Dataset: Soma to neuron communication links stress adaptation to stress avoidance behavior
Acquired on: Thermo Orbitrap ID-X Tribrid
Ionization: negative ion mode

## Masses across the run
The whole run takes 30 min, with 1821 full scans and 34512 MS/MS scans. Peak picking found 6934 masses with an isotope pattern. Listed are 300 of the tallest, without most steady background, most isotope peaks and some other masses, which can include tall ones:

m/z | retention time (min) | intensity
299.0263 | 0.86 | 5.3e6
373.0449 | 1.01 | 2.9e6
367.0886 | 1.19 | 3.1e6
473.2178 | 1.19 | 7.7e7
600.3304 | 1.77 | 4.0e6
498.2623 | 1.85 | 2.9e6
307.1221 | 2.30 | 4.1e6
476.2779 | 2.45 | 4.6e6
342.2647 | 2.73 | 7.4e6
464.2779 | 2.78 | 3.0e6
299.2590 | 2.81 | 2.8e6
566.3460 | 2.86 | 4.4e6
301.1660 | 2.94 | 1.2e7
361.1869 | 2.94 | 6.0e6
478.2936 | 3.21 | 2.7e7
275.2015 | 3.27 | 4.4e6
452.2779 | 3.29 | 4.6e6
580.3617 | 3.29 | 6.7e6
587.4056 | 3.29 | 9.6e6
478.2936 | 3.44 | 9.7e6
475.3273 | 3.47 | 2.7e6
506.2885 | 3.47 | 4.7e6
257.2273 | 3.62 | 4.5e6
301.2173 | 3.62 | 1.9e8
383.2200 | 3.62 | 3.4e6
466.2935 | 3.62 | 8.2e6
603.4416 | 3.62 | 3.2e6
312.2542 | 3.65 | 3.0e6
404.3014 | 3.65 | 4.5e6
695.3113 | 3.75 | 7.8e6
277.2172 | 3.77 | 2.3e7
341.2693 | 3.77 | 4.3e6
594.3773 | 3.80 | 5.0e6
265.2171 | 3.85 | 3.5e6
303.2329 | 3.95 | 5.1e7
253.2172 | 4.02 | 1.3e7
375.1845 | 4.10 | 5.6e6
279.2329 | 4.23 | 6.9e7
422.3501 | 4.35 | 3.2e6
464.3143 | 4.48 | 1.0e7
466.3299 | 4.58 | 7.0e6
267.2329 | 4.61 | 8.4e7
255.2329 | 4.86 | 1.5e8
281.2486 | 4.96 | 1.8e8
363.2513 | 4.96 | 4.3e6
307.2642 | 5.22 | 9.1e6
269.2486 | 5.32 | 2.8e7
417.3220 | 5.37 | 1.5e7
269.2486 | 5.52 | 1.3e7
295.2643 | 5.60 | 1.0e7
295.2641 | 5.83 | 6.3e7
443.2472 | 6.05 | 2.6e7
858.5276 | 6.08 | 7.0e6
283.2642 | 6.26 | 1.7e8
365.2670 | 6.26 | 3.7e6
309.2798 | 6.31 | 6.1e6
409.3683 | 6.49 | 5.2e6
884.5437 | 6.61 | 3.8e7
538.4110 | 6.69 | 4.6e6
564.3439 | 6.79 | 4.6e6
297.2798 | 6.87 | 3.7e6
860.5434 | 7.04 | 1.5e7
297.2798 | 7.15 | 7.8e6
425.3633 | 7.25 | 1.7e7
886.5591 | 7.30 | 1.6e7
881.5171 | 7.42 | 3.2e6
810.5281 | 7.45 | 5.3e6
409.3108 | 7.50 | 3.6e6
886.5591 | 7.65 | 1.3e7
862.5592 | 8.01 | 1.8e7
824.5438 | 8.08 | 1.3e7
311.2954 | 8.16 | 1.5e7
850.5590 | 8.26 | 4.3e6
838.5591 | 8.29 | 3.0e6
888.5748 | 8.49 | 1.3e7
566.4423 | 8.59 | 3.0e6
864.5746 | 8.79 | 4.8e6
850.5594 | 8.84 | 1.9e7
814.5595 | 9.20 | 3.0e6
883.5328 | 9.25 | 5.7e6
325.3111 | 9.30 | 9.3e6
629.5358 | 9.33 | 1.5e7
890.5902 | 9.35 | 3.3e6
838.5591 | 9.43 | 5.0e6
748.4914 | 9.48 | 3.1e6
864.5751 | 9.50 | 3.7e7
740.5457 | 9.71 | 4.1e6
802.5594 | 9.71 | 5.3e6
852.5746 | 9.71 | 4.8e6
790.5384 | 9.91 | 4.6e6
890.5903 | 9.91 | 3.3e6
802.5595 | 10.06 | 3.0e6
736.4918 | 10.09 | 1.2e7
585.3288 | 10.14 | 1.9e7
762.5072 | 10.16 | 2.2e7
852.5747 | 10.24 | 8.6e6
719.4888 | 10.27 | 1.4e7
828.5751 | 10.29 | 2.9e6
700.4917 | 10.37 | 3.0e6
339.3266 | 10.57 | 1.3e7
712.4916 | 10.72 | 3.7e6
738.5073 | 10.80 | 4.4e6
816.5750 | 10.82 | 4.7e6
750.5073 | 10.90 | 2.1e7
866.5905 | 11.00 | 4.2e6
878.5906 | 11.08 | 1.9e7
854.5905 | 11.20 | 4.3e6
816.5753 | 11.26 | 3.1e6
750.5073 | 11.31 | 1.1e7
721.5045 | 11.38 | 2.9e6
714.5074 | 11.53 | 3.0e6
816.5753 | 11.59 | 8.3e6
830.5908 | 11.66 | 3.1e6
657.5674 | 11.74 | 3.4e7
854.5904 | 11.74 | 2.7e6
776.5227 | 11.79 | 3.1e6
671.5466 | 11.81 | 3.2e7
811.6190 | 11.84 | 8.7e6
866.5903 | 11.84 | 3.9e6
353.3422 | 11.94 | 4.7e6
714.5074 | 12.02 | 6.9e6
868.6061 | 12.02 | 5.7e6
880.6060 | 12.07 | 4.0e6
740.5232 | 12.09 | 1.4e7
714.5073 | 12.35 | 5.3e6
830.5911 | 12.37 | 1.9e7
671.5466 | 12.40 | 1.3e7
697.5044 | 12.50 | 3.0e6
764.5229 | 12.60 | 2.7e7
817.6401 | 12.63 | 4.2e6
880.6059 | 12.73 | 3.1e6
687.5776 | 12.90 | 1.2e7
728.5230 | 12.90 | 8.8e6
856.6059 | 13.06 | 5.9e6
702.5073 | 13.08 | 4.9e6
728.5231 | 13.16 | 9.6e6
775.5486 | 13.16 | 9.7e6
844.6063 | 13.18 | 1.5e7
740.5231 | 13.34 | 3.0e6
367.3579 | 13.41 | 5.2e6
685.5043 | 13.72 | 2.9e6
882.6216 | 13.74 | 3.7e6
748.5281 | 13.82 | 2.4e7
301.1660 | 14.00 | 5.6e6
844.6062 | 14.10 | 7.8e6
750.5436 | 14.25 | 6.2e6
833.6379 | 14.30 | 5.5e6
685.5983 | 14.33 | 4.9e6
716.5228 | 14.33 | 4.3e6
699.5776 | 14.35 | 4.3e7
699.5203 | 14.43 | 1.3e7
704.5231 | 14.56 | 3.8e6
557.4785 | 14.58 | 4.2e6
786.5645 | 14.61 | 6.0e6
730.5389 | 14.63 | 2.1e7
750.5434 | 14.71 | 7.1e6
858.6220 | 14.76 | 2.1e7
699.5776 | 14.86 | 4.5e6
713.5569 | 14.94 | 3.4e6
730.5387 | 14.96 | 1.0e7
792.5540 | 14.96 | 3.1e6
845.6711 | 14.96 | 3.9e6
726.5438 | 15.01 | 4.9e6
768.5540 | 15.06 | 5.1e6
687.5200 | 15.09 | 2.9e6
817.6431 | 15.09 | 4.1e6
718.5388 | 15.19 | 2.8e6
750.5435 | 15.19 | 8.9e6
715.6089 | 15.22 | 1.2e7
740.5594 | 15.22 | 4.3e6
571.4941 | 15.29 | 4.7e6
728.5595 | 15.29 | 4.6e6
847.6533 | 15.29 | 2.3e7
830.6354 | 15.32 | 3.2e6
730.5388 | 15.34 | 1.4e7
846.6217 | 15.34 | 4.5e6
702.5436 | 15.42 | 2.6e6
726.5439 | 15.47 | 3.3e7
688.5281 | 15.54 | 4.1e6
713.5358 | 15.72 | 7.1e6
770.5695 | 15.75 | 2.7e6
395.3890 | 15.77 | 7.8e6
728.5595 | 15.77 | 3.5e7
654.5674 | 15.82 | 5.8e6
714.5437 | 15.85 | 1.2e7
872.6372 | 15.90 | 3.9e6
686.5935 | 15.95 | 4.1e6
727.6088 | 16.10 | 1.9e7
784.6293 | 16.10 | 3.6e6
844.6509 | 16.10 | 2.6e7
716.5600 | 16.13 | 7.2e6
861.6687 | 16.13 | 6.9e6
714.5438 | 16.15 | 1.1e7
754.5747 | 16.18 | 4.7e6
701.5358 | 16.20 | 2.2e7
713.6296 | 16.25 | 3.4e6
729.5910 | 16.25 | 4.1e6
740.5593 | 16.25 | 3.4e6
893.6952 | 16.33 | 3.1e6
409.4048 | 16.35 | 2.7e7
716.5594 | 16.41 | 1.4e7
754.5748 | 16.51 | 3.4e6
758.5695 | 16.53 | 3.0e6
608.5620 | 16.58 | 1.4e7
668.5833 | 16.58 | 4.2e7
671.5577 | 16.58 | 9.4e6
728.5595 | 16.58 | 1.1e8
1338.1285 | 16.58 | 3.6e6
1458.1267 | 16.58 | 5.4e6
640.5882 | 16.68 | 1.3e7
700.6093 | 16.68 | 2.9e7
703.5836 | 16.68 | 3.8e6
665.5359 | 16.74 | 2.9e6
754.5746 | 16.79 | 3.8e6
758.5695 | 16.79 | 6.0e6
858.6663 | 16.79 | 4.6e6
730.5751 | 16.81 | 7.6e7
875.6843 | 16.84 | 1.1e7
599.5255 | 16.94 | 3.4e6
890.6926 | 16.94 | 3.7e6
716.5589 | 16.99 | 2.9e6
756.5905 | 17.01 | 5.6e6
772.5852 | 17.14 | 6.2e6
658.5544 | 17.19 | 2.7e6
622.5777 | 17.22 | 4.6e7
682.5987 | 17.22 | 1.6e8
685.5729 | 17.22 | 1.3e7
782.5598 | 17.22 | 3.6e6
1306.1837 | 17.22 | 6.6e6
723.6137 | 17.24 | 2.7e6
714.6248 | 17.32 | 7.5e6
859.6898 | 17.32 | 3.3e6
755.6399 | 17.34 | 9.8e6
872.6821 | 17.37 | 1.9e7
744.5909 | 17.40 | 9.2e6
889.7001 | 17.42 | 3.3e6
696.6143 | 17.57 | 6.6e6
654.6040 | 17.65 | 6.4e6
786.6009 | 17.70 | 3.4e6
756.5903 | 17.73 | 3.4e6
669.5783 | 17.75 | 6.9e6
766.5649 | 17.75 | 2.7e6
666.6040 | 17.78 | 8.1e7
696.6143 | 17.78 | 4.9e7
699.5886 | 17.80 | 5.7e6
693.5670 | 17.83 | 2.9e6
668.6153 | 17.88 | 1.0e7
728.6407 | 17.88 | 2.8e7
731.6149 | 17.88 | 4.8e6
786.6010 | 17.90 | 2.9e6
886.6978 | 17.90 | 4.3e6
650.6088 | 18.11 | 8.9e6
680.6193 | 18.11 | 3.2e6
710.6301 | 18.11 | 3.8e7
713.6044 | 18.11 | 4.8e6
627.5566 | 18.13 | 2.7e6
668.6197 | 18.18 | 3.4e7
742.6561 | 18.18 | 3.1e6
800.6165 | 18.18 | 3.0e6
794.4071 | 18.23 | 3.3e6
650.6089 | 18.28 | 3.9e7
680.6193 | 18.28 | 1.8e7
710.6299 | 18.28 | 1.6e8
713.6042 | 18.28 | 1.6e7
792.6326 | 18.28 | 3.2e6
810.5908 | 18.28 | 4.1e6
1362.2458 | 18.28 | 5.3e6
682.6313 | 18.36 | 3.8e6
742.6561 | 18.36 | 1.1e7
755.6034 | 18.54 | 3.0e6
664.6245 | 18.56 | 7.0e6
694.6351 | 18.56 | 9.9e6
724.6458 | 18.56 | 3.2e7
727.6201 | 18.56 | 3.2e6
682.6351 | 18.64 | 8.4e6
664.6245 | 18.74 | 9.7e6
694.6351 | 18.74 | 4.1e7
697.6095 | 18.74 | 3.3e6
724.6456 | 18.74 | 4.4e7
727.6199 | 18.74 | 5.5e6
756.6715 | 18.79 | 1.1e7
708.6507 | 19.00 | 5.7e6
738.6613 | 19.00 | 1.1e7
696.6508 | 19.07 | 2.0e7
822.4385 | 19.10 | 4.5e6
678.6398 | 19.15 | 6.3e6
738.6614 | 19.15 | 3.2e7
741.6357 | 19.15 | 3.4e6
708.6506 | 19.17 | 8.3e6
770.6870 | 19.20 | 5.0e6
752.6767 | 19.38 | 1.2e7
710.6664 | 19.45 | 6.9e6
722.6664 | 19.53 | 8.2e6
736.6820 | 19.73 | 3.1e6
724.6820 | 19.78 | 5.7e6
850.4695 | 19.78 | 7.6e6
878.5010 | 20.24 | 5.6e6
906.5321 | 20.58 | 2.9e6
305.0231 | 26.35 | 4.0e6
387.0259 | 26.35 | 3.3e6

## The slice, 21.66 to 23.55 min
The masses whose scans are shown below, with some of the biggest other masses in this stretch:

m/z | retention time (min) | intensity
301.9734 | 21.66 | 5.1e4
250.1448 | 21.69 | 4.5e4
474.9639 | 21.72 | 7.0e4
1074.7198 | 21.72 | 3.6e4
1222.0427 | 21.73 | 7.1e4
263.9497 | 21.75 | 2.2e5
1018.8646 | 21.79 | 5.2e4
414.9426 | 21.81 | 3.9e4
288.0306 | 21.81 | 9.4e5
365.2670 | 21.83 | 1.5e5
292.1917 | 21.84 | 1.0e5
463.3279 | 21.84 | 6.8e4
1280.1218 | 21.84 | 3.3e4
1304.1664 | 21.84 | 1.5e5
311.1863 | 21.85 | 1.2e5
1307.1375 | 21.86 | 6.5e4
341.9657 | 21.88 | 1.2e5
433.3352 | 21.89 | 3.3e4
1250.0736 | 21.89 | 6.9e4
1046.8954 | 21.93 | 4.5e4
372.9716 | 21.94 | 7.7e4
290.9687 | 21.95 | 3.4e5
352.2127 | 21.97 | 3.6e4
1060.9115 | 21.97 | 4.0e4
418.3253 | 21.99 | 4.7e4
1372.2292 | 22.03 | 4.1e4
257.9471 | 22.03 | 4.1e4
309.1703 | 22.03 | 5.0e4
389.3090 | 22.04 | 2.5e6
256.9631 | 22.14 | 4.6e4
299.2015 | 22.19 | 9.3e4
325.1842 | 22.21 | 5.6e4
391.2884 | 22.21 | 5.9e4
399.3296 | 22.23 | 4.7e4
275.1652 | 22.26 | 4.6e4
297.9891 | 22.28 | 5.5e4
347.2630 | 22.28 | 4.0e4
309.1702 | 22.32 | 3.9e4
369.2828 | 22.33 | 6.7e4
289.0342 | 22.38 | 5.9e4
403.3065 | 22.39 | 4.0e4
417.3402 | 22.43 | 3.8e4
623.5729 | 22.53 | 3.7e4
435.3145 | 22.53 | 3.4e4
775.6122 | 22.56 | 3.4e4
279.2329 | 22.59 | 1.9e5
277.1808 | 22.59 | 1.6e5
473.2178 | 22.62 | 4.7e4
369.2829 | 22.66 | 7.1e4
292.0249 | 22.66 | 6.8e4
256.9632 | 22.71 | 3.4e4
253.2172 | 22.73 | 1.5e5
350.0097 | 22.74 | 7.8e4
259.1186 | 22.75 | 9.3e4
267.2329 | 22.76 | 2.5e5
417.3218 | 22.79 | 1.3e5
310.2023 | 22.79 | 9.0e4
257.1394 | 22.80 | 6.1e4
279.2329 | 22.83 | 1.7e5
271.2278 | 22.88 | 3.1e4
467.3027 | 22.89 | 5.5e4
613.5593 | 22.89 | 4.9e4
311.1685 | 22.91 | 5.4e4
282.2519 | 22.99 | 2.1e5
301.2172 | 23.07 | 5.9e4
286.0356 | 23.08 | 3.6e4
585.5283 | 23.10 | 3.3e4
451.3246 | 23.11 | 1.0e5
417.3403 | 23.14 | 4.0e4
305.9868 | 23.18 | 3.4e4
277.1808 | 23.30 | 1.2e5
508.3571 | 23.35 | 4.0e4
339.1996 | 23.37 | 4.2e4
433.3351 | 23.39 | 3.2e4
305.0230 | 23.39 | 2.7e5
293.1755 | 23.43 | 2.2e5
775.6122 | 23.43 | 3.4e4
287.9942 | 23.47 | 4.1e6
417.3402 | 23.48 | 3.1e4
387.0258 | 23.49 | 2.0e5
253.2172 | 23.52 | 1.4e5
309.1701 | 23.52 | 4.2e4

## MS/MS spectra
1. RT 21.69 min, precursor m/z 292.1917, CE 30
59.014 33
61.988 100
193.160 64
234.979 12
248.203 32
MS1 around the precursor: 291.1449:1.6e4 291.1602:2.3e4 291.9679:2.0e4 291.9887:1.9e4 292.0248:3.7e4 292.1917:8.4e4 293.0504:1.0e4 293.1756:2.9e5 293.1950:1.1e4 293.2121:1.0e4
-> Ion formula probably C17H26NO3-. Another ion of the same compound would help confirm this. Estimated probability 0.86. The spectrum may be mixed.
Peak formulas, by exact mass:
  m/z 59.014 C2H3O2-
  m/z 193.160 C13H21O- (C4H5NO2 lost)
  m/z 248.203 C16H26NO- (CO2 lost)

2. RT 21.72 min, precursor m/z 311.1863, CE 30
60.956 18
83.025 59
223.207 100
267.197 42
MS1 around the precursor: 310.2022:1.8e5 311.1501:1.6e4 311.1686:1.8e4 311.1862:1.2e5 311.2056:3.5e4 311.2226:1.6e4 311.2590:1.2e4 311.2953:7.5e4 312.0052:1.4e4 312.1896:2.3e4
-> [M-H]- of C17H28O5; best candidate, uncertain: COC(C)(C)CCCC(C)CC=C(C(=O)O)C(C)=CC(=O)O. Estimated probability 0.52. The spectrum may be mixed.
Chance of each structure for C17H28O5 [M-H]-:
  0.52 COC(C)(C)CCCC(C)CC=C(C(=O)O)C(C)=CC(=O)O
  0.05 5-oxo-2-(1-oxododecan-2-yl)oxolane-2-carboxylic acid, CCCCCCCCCCC(C=O)C1(C(=O)O)CCC(=O)O1
  0.43 none of these
Peak formulas, by exact mass:
  m/z 223.207 C15H27O- (C2O4 lost)
  m/z 267.197 C16H27O3- (CO2 lost)

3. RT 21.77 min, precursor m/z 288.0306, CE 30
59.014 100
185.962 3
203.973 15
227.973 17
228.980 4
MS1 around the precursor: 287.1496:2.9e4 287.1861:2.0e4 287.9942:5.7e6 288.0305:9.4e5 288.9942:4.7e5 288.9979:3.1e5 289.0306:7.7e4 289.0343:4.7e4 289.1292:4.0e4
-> Candidate ion formulas, none certain: C7H15NO7PS-, score 0.08. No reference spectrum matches. The spectrum may be mixed.

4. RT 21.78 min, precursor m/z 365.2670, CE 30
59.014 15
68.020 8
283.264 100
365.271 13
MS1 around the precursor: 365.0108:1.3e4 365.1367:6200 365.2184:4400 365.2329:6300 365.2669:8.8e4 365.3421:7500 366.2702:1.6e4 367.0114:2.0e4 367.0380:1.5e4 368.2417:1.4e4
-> Ion formula probably C20H38NaO4-. Another ion of the same compound would help confirm this. Estimated probability 0.87.
Peak formulas, by exact mass:
  m/z 59.014 C2H3O2-
  m/z 283.264 C18H35O2- (C2H3NaO2 lost)
  m/z 365.271 precursor

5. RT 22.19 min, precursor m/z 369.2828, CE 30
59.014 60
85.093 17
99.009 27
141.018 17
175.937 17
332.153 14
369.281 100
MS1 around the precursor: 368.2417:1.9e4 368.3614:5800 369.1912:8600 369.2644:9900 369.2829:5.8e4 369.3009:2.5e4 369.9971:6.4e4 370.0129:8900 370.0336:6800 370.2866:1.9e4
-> No formula scored well. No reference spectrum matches. The spectrum may be mixed.

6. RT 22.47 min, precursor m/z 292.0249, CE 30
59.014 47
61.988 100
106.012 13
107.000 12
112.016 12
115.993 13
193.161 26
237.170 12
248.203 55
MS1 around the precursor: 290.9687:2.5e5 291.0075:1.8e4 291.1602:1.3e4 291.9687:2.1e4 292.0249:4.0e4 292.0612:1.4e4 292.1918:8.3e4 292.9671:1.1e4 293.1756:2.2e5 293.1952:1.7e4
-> No formula scored well. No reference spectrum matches. The spectrum may be mixed.

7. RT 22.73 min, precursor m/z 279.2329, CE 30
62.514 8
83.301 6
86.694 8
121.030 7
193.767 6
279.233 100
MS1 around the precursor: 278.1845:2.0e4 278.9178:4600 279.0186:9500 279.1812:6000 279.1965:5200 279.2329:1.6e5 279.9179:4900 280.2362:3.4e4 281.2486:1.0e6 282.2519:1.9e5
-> The ion is C18H31O2-. A better scan would help confirm this.

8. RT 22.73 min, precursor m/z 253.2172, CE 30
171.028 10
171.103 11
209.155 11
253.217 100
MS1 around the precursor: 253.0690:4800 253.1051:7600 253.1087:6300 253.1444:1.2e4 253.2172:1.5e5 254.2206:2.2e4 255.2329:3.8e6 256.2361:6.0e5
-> Likely formula C16H30O2 ([M-H]-, ion C16H29O2-).

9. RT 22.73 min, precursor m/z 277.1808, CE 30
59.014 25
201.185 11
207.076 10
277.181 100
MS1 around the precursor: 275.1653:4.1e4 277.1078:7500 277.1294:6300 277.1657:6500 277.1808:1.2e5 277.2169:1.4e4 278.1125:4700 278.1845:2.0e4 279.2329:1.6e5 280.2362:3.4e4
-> Ion formula probably C17H25O3-. Estimated probability 0.90.
Peak formulas, by exact mass:
  m/z 59.014 C2H3O2-
  m/z 277.181 precursor

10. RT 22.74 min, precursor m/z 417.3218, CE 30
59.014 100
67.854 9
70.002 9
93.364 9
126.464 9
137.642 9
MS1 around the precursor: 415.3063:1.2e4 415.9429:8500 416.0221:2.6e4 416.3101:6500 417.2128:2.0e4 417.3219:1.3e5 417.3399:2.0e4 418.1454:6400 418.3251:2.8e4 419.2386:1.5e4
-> The ion is C23H45O6-. A better scan would help confirm this. Estimated probability 0.95.
Peak formulas, by exact mass:
  m/z 59.014 C2H3O2-

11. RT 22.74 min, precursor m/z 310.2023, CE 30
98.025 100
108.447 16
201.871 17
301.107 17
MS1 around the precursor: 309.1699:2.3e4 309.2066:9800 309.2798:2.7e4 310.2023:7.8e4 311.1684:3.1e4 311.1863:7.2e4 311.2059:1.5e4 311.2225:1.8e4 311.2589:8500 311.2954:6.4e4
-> Ion formula probably C17H28NO4-. Estimated probability 0.78.
Peak formulas, by exact mass:
  m/z 98.025 C4H4NO2-

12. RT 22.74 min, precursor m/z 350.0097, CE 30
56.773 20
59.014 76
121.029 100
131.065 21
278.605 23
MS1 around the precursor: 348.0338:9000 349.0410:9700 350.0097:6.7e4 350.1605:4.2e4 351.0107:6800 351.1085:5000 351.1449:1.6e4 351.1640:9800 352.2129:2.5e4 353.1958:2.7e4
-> The ion is C13H10N3O5P2-. A better scan would help confirm this. Estimated probability 0.90.
Peak formulas, by exact mass:
  m/z 59.014 C2H3O2-
  m/z 121.029 C7H5O2-

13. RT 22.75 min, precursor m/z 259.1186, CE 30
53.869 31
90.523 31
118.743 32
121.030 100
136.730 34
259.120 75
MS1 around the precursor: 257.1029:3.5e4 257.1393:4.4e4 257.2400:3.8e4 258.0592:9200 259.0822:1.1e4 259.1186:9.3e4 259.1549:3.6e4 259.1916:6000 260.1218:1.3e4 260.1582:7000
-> The ion is C12H19O6-. A better scan would help confirm this.

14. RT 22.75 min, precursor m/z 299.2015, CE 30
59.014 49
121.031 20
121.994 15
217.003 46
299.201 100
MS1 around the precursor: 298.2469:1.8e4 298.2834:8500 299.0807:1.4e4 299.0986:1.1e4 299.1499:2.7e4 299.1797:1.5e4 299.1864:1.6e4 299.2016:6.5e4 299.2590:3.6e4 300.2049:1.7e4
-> Ion formula probably C20H27O2-. A better scan would help confirm this. The spectrum may be mixed.

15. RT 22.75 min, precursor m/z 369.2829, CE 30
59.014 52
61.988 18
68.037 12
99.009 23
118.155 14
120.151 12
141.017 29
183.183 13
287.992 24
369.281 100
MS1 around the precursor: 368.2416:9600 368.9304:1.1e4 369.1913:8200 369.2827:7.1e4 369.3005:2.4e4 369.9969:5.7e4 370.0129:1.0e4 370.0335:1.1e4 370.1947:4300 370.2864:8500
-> No formula scored well. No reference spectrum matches. The spectrum may be mixed.

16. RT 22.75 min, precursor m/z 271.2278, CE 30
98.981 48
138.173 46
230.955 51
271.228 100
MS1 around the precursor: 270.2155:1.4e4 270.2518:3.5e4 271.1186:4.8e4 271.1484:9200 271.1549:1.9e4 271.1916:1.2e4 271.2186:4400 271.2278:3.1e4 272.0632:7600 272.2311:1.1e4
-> Ion formula probably C16H31O3-. Another ion of the same compound would help confirm this. Much of the strong signal is not assigned to this ion. The spectrum may be mixed.

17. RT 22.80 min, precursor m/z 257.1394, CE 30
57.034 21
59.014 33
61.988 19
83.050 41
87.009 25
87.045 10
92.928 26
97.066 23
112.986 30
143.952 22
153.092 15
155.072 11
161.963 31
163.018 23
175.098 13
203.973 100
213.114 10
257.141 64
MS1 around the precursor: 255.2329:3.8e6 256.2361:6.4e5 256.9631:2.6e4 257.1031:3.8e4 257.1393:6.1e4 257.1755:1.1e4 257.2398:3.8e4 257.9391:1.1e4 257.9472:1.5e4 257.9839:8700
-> Ion formula probably C13H21O5-. The spectrum may be mixed.

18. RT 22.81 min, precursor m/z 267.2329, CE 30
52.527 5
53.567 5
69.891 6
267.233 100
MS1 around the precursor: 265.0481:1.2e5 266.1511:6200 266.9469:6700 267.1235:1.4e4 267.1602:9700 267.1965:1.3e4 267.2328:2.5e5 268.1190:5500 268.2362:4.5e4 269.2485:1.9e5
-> Ion formula probably C17H31O2-. A better scan would help confirm this.

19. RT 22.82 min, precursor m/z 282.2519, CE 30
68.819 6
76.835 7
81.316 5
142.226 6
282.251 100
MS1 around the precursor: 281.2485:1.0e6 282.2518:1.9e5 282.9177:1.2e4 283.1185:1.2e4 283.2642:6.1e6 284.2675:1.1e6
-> Ion formula probably C18H33O2-. The selected precursor is its M+1 isotope peak.

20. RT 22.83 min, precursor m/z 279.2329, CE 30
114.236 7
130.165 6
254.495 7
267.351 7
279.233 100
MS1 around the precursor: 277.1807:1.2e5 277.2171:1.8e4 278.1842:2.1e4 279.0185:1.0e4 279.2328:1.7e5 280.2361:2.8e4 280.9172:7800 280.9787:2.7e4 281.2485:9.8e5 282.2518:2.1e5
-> Ion formula probably C18H31O2-. A better scan would help confirm this.

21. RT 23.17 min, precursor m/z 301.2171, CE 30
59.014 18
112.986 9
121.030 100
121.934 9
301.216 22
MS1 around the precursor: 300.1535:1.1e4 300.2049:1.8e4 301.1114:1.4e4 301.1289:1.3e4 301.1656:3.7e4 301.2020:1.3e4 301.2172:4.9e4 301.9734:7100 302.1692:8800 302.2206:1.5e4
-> The ion is C20H29O2-. Estimated probability 0.97.
Peak formulas, by exact mass:
  m/z 59.014 C2H3O2-
  m/z 121.030 C7H5O2-
  m/z 301.216 precursor

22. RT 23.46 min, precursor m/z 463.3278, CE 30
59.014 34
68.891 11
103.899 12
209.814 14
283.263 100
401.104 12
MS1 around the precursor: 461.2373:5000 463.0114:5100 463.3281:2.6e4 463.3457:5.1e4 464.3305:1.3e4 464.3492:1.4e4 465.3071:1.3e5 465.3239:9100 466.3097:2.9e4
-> Ion formula probably C24H47O8-. Another ion of the same compound would help confirm this. Estimated probability 0.87. The spectrum may be mixed.
Peak formulas, by exact mass:
  m/z 59.014 C2H3O2-
  m/z 283.263 C18H35O2-

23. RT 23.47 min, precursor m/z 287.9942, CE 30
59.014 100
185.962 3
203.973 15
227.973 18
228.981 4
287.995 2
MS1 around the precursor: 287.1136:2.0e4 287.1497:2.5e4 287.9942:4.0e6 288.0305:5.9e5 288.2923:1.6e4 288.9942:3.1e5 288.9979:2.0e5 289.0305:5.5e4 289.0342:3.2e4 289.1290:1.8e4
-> Precursor loses C2H4O2 to 227.973. Candidate ion formulas, none certain: C8H8N3O5P2-, score 0.69; C6H11NO8PS-, score 0.17. If right, neutral C8H9N3O5P2, [M-H]-. Assuming C8H8N3O5P2-: peaks explained: 227.973 C6H4N3O3P2-, 203.973 C4H4N3O3P2-, 59.014 C2H3O2-. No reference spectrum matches.

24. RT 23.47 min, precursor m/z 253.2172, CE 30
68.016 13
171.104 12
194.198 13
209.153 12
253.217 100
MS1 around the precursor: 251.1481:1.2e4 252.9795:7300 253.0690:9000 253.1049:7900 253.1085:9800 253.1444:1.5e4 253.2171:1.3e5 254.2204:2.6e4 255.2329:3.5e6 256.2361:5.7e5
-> The ion is C16H29O2-. A better scan would help confirm this.

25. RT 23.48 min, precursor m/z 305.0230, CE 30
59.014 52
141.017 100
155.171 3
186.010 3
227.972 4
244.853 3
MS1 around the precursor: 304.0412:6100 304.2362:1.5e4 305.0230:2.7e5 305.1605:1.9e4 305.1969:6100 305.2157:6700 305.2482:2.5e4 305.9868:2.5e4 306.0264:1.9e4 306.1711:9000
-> Probably not a sample metabolite as such: salt cluster ion, C8H12O8Na3-. Estimated probability 0.97.

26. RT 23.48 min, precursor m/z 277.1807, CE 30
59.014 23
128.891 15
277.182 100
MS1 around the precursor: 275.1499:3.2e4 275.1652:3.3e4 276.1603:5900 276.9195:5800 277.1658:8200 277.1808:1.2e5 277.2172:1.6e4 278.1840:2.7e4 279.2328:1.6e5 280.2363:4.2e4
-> Ion formula probably C17H25O3-. A better scan would help confirm this. Estimated probability 0.88.
Peak formulas, by exact mass:
  m/z 59.014 C2H3O2-
  m/z 277.182 precursor

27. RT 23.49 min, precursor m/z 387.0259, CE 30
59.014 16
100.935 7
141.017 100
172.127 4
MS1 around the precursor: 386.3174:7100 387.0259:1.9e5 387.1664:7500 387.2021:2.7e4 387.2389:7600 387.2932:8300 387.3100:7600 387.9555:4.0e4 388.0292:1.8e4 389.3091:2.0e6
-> Probably not a sample metabolite as such: salt cluster ion, C10H15O10Na4-. Estimated probability 0.89.

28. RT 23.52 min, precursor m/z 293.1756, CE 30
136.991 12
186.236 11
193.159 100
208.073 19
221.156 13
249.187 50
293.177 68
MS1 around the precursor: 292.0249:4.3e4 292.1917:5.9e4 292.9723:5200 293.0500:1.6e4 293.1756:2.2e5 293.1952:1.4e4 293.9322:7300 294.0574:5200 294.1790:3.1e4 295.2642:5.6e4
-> Likely formula C17H26O4 ([M-H]-, ion C17H25O4-). Estimated probability 0.80.
Peak formulas, by exact mass:
  m/z 193.159 C13H21O-
  m/z 208.073 C11H12O4-•
  m/z 221.156 C14H21O2- (C3H4O2 lost)
  m/z 293.177 precursor

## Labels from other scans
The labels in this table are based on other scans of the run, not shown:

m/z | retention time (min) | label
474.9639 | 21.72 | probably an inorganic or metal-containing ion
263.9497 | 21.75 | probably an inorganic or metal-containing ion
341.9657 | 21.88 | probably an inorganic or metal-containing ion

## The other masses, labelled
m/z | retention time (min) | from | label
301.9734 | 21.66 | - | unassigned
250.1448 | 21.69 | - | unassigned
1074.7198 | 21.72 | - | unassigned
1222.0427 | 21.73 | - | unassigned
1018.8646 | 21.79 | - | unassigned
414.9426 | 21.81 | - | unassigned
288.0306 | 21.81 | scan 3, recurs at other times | unassigned (perhaps background, or a peak's tail)
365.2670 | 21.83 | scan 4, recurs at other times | tentatively C20H38NaO4- (perhaps background, or a peak's tail)
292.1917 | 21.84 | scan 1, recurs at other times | tentatively C17H26NO3- (the spectrum may be mixed) (perhaps background, or a peak's tail)
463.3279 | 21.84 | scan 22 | tentatively C24H47O8- (the spectrum may be mixed)
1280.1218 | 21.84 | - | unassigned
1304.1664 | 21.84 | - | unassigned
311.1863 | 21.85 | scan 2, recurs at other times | tentatively COC(C)(C)CCCC(C)CC=C(C(=O)O)C(C)=CC(=O)O, C17H28O5 [M-H]- (the spectrum may be mixed) (perhaps background, or a peak's tail)
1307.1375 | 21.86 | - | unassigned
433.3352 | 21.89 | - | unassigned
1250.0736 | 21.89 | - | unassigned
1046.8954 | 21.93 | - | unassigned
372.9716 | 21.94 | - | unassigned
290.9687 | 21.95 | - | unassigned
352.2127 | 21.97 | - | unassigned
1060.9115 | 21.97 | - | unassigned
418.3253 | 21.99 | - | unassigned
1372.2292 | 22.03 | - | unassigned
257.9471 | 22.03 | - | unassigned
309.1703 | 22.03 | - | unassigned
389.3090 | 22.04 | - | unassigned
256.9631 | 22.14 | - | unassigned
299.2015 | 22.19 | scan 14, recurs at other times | tentatively C20H27O2- (the spectrum may be mixed) (perhaps background, or a peak's tail)
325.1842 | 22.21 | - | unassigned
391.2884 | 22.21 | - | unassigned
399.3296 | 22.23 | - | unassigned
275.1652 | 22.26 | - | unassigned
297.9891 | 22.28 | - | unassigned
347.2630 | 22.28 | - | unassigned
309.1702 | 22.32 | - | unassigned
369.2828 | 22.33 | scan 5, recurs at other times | unassigned (perhaps background, or a peak's tail)
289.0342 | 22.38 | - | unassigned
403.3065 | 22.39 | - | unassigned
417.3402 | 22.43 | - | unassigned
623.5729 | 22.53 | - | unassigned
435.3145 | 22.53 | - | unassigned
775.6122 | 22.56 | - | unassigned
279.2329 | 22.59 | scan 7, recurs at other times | probably C18H31O2- (perhaps background, or a peak's tail)
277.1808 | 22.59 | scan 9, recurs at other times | tentatively C17H25O3- (perhaps background, or a peak's tail)
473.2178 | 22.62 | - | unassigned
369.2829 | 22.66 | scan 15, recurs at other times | unassigned (perhaps background, or a peak's tail)
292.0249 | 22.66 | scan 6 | unassigned
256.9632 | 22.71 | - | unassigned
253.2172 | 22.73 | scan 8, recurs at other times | probably C16H30O2 [M-H]- (perhaps background, or a peak's tail)
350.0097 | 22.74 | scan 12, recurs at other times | probably C13H10N3O5P2- (perhaps background, or a peak's tail)
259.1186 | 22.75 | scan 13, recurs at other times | probably C12H19O6- (perhaps background, or a peak's tail)
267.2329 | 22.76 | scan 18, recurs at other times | tentatively C17H31O2- (perhaps background, or a peak's tail)
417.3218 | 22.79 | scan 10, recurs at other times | probably C23H45O6- (perhaps background, or a peak's tail)
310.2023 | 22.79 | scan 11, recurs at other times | tentatively C17H28NO4- (perhaps background, or a peak's tail)
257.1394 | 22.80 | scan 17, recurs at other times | tentatively C13H21O5- (the spectrum may be mixed) (perhaps background, or a peak's tail)
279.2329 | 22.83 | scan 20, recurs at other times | tentatively C18H31O2- (perhaps background, or a peak's tail)
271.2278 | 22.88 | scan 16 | tentatively C16H31O3- (the spectrum may be mixed)
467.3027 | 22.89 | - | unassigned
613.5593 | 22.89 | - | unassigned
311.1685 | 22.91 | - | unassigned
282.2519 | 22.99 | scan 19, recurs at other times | perhaps an isotope peak of C18H33O2- (perhaps background, or a peak's tail)
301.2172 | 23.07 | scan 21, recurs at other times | C20H29O2- (perhaps background, or a peak's tail)
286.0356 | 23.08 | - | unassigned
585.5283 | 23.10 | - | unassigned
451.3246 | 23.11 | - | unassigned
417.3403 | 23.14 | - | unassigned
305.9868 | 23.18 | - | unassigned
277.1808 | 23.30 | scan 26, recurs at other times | tentatively C17H25O3- (perhaps background, or a peak's tail)
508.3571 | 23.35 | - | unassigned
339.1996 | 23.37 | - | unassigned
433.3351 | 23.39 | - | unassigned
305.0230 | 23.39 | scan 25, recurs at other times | probably a salt cluster ion (perhaps background, or a peak's tail)
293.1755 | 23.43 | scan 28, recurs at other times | probably C17H26O4 [M-H]- (perhaps background, or a peak's tail)
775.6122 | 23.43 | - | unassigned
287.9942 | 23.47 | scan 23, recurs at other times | unassigned (perhaps background, or a peak's tail)
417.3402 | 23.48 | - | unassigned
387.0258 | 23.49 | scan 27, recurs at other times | probably a salt cluster ion (perhaps background, or a peak's tail)
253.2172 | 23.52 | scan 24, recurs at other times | probably C16H29O2- (perhaps background, or a peak's tail)
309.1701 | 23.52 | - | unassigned